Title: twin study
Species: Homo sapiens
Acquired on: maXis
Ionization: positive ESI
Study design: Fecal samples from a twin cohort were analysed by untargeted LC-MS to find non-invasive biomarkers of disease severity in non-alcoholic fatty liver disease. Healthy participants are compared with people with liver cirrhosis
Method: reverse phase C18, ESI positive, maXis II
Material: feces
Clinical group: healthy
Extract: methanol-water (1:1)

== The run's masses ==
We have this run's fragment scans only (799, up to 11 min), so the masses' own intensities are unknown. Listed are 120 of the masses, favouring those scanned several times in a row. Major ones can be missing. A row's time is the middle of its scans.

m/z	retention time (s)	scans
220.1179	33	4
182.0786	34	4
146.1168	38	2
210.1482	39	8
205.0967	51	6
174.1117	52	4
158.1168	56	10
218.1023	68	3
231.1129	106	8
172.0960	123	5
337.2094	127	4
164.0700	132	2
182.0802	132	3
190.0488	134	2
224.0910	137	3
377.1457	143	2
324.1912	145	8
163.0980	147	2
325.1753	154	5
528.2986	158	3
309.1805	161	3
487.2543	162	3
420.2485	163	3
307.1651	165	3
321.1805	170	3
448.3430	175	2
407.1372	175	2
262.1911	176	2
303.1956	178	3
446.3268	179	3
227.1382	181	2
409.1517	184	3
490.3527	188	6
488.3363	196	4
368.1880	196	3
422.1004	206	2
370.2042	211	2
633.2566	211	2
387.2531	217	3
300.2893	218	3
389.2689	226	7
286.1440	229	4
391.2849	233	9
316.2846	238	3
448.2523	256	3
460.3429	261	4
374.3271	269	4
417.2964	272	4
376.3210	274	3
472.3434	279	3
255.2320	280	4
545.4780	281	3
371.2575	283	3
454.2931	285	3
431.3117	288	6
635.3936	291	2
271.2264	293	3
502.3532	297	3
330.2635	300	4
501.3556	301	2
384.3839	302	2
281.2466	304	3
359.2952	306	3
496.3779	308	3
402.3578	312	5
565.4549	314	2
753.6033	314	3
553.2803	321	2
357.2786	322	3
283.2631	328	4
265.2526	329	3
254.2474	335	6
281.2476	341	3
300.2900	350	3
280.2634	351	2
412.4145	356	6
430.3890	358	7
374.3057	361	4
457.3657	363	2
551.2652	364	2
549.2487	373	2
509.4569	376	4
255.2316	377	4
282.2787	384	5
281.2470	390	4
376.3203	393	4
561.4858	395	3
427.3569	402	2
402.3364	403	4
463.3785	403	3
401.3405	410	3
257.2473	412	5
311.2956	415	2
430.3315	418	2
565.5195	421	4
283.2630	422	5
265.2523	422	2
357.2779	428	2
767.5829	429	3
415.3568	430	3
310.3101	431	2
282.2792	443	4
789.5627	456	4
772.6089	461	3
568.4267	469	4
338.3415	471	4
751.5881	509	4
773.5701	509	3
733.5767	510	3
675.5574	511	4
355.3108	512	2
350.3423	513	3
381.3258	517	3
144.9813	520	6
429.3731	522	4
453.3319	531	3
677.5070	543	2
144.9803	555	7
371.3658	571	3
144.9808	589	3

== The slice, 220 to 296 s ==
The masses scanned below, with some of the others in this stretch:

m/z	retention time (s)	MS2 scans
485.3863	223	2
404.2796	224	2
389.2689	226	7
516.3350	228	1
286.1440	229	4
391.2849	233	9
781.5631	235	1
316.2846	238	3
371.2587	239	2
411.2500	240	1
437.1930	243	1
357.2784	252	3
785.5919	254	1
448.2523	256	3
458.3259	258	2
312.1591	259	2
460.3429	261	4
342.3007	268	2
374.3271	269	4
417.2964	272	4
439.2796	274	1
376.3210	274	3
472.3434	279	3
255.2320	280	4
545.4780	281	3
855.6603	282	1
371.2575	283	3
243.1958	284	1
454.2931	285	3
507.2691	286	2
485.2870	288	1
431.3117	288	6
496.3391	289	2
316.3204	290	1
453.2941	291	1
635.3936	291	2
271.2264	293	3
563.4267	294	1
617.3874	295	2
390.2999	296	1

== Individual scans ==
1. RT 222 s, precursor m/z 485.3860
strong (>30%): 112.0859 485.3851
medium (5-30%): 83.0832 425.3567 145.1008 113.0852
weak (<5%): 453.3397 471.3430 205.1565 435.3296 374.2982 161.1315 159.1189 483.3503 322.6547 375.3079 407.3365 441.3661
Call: Small ions: 145.1008 C11H13+, 112.0859 C5H10N3+.

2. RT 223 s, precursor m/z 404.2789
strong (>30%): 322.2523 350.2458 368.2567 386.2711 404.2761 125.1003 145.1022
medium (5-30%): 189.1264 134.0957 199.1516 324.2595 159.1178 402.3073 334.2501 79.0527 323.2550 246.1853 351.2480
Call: Ion formula C24H38NO4+; adduct and structure open.

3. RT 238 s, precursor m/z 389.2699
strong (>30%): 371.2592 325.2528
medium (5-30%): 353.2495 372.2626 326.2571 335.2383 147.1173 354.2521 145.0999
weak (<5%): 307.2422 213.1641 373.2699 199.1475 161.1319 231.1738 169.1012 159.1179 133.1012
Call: Ion formula C24H37O4+; adduct and structure open. A better scan would help confirm this.

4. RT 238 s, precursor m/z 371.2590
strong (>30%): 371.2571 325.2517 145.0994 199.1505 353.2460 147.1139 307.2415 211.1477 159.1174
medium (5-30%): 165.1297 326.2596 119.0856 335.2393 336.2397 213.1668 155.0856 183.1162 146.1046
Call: Ion formula C24H35O3+; adduct and structure open. A better scan would help confirm this.

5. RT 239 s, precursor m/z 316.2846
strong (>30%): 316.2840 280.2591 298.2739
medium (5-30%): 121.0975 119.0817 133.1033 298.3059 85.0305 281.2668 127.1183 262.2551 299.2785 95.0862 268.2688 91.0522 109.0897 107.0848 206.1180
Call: Ion formula C18H38NO3+; adduct and structure open.

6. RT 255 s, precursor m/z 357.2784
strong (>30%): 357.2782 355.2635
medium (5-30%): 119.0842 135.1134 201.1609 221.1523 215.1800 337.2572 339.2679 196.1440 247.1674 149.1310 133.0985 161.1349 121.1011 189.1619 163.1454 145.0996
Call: Ion formula C24H37O2+; adduct and structure open. May be an in-source fragment.

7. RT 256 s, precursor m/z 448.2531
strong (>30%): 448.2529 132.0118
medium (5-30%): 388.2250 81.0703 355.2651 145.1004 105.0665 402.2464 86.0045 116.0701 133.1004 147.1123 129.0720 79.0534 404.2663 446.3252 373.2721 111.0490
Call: Precursor loses CH2O2 to 402.2464. Small ions: 147.1123 C6H15N2O2+, 145.1004 C11H13+, 133.1004 C10H13+, 116.0701 C5H10NO2+, 79.0534 C6H7+.

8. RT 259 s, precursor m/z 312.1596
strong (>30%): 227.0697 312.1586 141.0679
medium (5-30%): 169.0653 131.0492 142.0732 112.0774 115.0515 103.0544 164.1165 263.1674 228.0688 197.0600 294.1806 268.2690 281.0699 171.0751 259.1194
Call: Ion formula C19H22NO3+; adduct and structure open.

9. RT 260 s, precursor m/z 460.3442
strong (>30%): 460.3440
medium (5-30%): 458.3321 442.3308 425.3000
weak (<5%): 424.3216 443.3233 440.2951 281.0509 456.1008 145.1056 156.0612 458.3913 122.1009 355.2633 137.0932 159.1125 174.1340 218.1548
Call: Precursor loses H2O to 442.3308, 2 H2O to 424.3216. Small ions: 174.1340 C6H16N5O+.

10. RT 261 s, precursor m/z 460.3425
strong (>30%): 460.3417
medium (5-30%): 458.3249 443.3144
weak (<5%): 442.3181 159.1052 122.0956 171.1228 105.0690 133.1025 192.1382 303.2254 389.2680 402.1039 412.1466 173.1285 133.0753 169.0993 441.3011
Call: Tentative composition C28H46NO4+. A better scan would help confirm this.

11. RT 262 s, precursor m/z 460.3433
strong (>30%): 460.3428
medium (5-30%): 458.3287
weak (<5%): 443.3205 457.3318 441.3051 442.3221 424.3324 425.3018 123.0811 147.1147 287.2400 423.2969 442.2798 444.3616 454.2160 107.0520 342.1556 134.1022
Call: Tentative formulas, best first: C25H50NO4S+, score 0.13.

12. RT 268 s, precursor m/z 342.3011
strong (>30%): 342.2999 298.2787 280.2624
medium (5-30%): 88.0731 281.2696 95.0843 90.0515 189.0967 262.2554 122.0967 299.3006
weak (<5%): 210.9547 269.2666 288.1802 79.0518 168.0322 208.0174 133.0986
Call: Ion formula C20H40NO3+; adduct and structure open. A better scan would help confirm this.

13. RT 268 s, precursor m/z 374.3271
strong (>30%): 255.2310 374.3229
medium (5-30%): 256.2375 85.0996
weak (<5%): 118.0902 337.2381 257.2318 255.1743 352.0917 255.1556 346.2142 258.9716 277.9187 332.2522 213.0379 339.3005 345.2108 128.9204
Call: Tentative composition C21H44NO4+. A better scan would help confirm this. Estimated probability 0.88.
Peak assignments: 255.2310 = C16H31O2+ | 374.3229 = C21H44NO4+ (precursor)

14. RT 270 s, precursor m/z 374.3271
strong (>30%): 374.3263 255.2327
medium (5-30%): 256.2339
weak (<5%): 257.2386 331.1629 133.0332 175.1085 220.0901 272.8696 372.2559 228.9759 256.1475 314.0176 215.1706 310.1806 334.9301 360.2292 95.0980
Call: Tentative composition C21H44NO4+. A better scan would help confirm this.

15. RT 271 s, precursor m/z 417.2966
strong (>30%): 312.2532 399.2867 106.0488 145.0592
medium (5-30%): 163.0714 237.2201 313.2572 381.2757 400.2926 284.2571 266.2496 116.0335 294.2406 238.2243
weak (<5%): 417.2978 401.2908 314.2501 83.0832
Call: Tentative composition C21H41N2O6+. A better scan would help confirm this. Estimated probability 0.75.
Peak assignments: 106.0488 = C3H8NO3+ | 116.0335 = C4H6NO3+ | 145.0592 = C5H9N2O3+ | 163.0714 = C5H11N2O4+ | 237.2201 = C16H29O+ | 284.2571 = C17H34NO2+ | 294.2406 = C18H32NO2+ | 312.2532 = C18H34NO3+ | 417.2978 = C21H41N2O6+ (precursor)
Chance of each structure for C21H40N2O6 [M+H]+: 0.07 CCCCCCCCCCCCCC(O)CC(=O)NCC(=O)NC(CO)C(=O)O (in silico) | 0.04 CCCCCCCCCCCCCCC(O)C(=O)NCC(=O)NC(CO)C(=O)O (in silico) | 0.89 none of these

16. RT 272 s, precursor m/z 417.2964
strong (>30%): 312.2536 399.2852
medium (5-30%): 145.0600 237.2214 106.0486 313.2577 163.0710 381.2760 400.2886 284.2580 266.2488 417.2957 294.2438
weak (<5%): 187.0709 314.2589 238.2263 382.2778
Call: Tentative composition C21H41N2O6+. A better scan would help confirm this.

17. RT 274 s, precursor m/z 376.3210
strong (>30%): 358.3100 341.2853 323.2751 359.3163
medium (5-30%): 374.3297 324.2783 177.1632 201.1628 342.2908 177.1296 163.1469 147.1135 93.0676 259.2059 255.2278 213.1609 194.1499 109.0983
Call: Ion formula C24H42NO2+; adduct and structure open. A better scan would help confirm this.

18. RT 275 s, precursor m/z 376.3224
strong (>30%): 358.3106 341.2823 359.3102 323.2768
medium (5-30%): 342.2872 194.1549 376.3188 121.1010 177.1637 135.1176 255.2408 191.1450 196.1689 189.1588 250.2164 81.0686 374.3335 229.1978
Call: Ion formula C24H42NO2+; adduct and structure open. A better scan would help confirm this.

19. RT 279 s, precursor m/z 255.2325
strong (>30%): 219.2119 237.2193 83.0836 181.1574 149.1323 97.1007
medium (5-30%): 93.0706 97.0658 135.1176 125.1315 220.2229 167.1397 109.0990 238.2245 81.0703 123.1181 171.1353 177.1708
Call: Tentative composition C16H31O2+.

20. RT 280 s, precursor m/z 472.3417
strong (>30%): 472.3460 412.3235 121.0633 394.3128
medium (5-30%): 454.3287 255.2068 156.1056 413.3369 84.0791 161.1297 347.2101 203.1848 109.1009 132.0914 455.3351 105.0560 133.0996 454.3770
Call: Precursor loses H2O to 454.3287. Small ions: 109.1009 C8H13+.

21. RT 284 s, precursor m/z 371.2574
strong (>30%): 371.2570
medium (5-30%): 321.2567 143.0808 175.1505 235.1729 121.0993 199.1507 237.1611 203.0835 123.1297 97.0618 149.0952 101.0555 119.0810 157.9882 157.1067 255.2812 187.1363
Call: Tentative composition C24H35O3+.

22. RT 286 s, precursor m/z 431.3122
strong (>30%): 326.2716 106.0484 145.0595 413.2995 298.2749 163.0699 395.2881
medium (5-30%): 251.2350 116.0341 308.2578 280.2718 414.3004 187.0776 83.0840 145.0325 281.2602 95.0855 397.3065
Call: Tentative composition C22H43N2O6+. A better scan would help confirm this. Estimated probability 0.80.
Peak assignments: 95.0855 = C7H11+ | 106.0484 = C3H8NO3+ | 116.0341 = C4H6NO3+ | 145.0595 = C5H9N2O3+ | 163.0699 = C5H11N2O4+ | 251.2350 = C17H31O+ | 308.2578 = C19H34NO2+ | 395.2881 = C22H39N2O4+ | 413.2995 = C22H41N2O5+

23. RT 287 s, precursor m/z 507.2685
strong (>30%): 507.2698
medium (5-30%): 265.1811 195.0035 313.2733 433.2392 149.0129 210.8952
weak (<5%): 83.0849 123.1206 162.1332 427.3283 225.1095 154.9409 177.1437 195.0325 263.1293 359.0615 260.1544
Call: Tentative composition C22H45NaO9P+. This spectrum alone may not be enough to confirm it.

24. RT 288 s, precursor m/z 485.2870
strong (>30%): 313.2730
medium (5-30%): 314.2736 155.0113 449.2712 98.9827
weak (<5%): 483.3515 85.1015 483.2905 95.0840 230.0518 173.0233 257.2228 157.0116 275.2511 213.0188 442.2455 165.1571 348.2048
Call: Likely the lipid LPG 16:0 (C22H45O9P, [M+H]+). A better scan would help confirm this. Estimated probability 0.71.
Peak assignments: 85.1015 = C6H13+ | 98.9827 = H4O4P+ | 313.2730 = C19H37O3+

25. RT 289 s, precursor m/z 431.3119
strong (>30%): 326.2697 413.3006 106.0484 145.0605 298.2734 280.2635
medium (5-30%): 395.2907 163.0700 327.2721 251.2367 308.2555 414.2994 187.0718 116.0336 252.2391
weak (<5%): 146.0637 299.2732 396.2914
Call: Tentative composition C22H43N2O6+. A better scan would help confirm this. Estimated probability 0.81.
Peak assignments: 106.0484 = C3H8NO3+ | 116.0336 = C4H6NO3+ | 145.0605 = C5H9N2O3+ | 163.0700 = C5H11N2O4+ | 251.2367 = C17H31O+ | 298.2734 = C18H36NO2+ | 308.2555 = C19H34NO2+ | 413.3006 = C22H41N2O5+

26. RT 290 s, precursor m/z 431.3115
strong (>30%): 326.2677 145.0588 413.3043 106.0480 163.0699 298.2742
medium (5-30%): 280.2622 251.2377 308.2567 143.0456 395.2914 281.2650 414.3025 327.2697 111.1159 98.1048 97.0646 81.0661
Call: Tentative composition C22H43N2O6+. A better scan would help confirm this.

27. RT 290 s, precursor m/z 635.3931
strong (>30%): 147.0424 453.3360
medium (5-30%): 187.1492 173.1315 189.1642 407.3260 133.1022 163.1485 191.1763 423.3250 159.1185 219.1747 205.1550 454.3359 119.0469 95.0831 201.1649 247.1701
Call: Ion formula C39H55O7+; adduct and structure open. A better scan would help confirm this.

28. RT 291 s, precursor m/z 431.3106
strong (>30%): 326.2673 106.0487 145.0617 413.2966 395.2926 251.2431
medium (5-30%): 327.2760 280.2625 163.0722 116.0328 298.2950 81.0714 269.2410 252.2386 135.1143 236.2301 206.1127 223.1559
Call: Tentative composition C22H43N2O6+. A better scan would help confirm this. Estimated probability 0.82.
Peak assignments: 106.0487 = C3H8NO3+ | 116.0328 = C4H6NO3+ | 280.2625 = C18H34NO+ | 326.2673 = C19H36NO3+

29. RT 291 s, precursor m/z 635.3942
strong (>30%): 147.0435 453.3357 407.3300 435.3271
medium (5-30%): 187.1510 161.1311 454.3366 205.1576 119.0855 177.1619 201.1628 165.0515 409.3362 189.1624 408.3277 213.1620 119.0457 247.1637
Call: C39H55O7+; most likely C39H54O7 as [M+H]+. No structure assigned. Estimated probability 0.94.
Peak assignments: 119.0855 = C9H11+ | 147.0435 = C9H7O2+ | 161.1311 = C12H17+ | 177.1619 = C13H21+ | 189.1624 = C14H21+ | 201.1628 = C15H21+ | 205.1576 = C14H21O+ | 213.1620 = C16H21+ | 407.3300 = C29H43O+ | 453.3357 = C30H45O3+
Chance of each structure for C39H54O7 [M+H]+: 0.07 3-O-Coumaroylarjunolic acid, CC1(C)CCC2(C(=O)O)CCC3(C)C(=CCC4C5(C)CC(O)C(OC(=O)C=Cc6ccc(O)cc6)C(C)(CO)C5CCC43C)C2C1 | 0.05 3-O-trans-p-coumaroyltormentic acid, CC1CCC2(C(=O)O)CCC3(C)C(=CCC4C5(C)CC(O)C(OC(=O)C=Cc6ccc(O)cc6)C(C)(C)C5CCC43C)C2C1(C)O | 0.04 3-O-Coumaroylasiatic acid, CC1CCC2(C(=O)O)CCC3(C)C(=CCC4C5(C)CC(O)C(OC(=O)C=Cc6ccc(O)cc6)C(C)(CO)C5CCC43C)C2C1C | 0.04 CC1(C)CCC2(C(=O)O)CCC3(C)C(=CCC4C5(C)CC(O)C(O)C(C)(COC(=O)C=Cc6ccc(O)cc6)C5CCC43C)C2C1 | 0.80 none of these

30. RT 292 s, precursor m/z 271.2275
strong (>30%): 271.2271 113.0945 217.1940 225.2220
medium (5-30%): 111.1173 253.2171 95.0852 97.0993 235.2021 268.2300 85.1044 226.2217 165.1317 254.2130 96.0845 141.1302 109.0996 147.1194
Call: Precursor loses H2O to 253.2171, CH2O2 to 225.2220, 3 H2O to 217.1940. Small ions: 95.0852 C7H11+.

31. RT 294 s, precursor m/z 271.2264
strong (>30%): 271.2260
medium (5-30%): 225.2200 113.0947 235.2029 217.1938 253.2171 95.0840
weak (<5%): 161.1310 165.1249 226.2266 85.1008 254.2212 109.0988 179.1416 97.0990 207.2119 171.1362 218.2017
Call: Ion formula C16H31O3+; adduct and structure open. A better scan would help confirm this. Estimated probability 0.93.
Peak assignments: 85.1008 = C6H13+ | 113.0947 = C7H13O+ | 171.1362 = C10H19O2+ | 217.1938 = C16H25+ | 218.2017 = C16H26+• | 225.2200 = C15H29O+ | 271.2260 = C16H31O3+ (precursor)
Chance of each structure for C16H30O3 [M+H]+: 0.12 10-keto palmitic acid, CCCCCCC(=O)CCCCCCCCC(=O)O | 0.05 8-Oxohexadecanoic acid, CCCCCCCCC(=O)CCCCCCC(=O)O | 0.83 none of these

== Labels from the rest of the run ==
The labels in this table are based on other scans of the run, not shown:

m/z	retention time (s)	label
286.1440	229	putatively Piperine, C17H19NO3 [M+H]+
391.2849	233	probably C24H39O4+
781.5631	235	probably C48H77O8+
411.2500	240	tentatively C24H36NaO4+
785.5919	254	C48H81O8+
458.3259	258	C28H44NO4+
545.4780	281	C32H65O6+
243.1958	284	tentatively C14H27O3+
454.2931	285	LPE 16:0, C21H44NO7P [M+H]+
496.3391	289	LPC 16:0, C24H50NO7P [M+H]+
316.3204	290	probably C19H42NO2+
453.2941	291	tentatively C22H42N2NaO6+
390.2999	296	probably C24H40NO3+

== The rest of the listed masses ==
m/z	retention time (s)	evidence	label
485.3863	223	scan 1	not assigned
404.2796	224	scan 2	probably C24H38NO4+
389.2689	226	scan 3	probably C24H37O4+
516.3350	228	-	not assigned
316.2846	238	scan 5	probably C18H38NO3+
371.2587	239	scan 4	probably C24H35O3+
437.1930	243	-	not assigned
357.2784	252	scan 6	probably C24H37O2+
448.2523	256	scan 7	not assigned
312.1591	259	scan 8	probably C19H22NO3+
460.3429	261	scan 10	tentatively C28H46NO4+
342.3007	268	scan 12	probably C20H40NO3+
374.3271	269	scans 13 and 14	tentatively C21H44NO4+
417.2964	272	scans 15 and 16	tentatively C21H41N2O6+
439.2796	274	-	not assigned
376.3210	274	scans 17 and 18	probably C24H42NO2+
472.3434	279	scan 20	not assigned
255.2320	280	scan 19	tentatively C16H31O2+
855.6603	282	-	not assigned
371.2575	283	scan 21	tentatively C24H35O3+
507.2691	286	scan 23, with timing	probably [M+Na]+ of the molecule that gives 485.2870 (likely LPG 16:0)
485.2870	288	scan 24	likely LPG 16:0, C22H45O9P [M+H]+
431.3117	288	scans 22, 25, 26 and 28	tentatively C22H43N2O6+
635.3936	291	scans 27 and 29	probably C39H54O7 [M+H]+
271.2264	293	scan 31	probably C16H31O3+
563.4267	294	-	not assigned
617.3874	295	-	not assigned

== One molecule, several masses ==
- At 288 s, 2 masses probably come from one molecule, likely LPG 16:0 (C22H45O9P): 485.2870 [M+H]+ and 507.2691 [M+Na]+.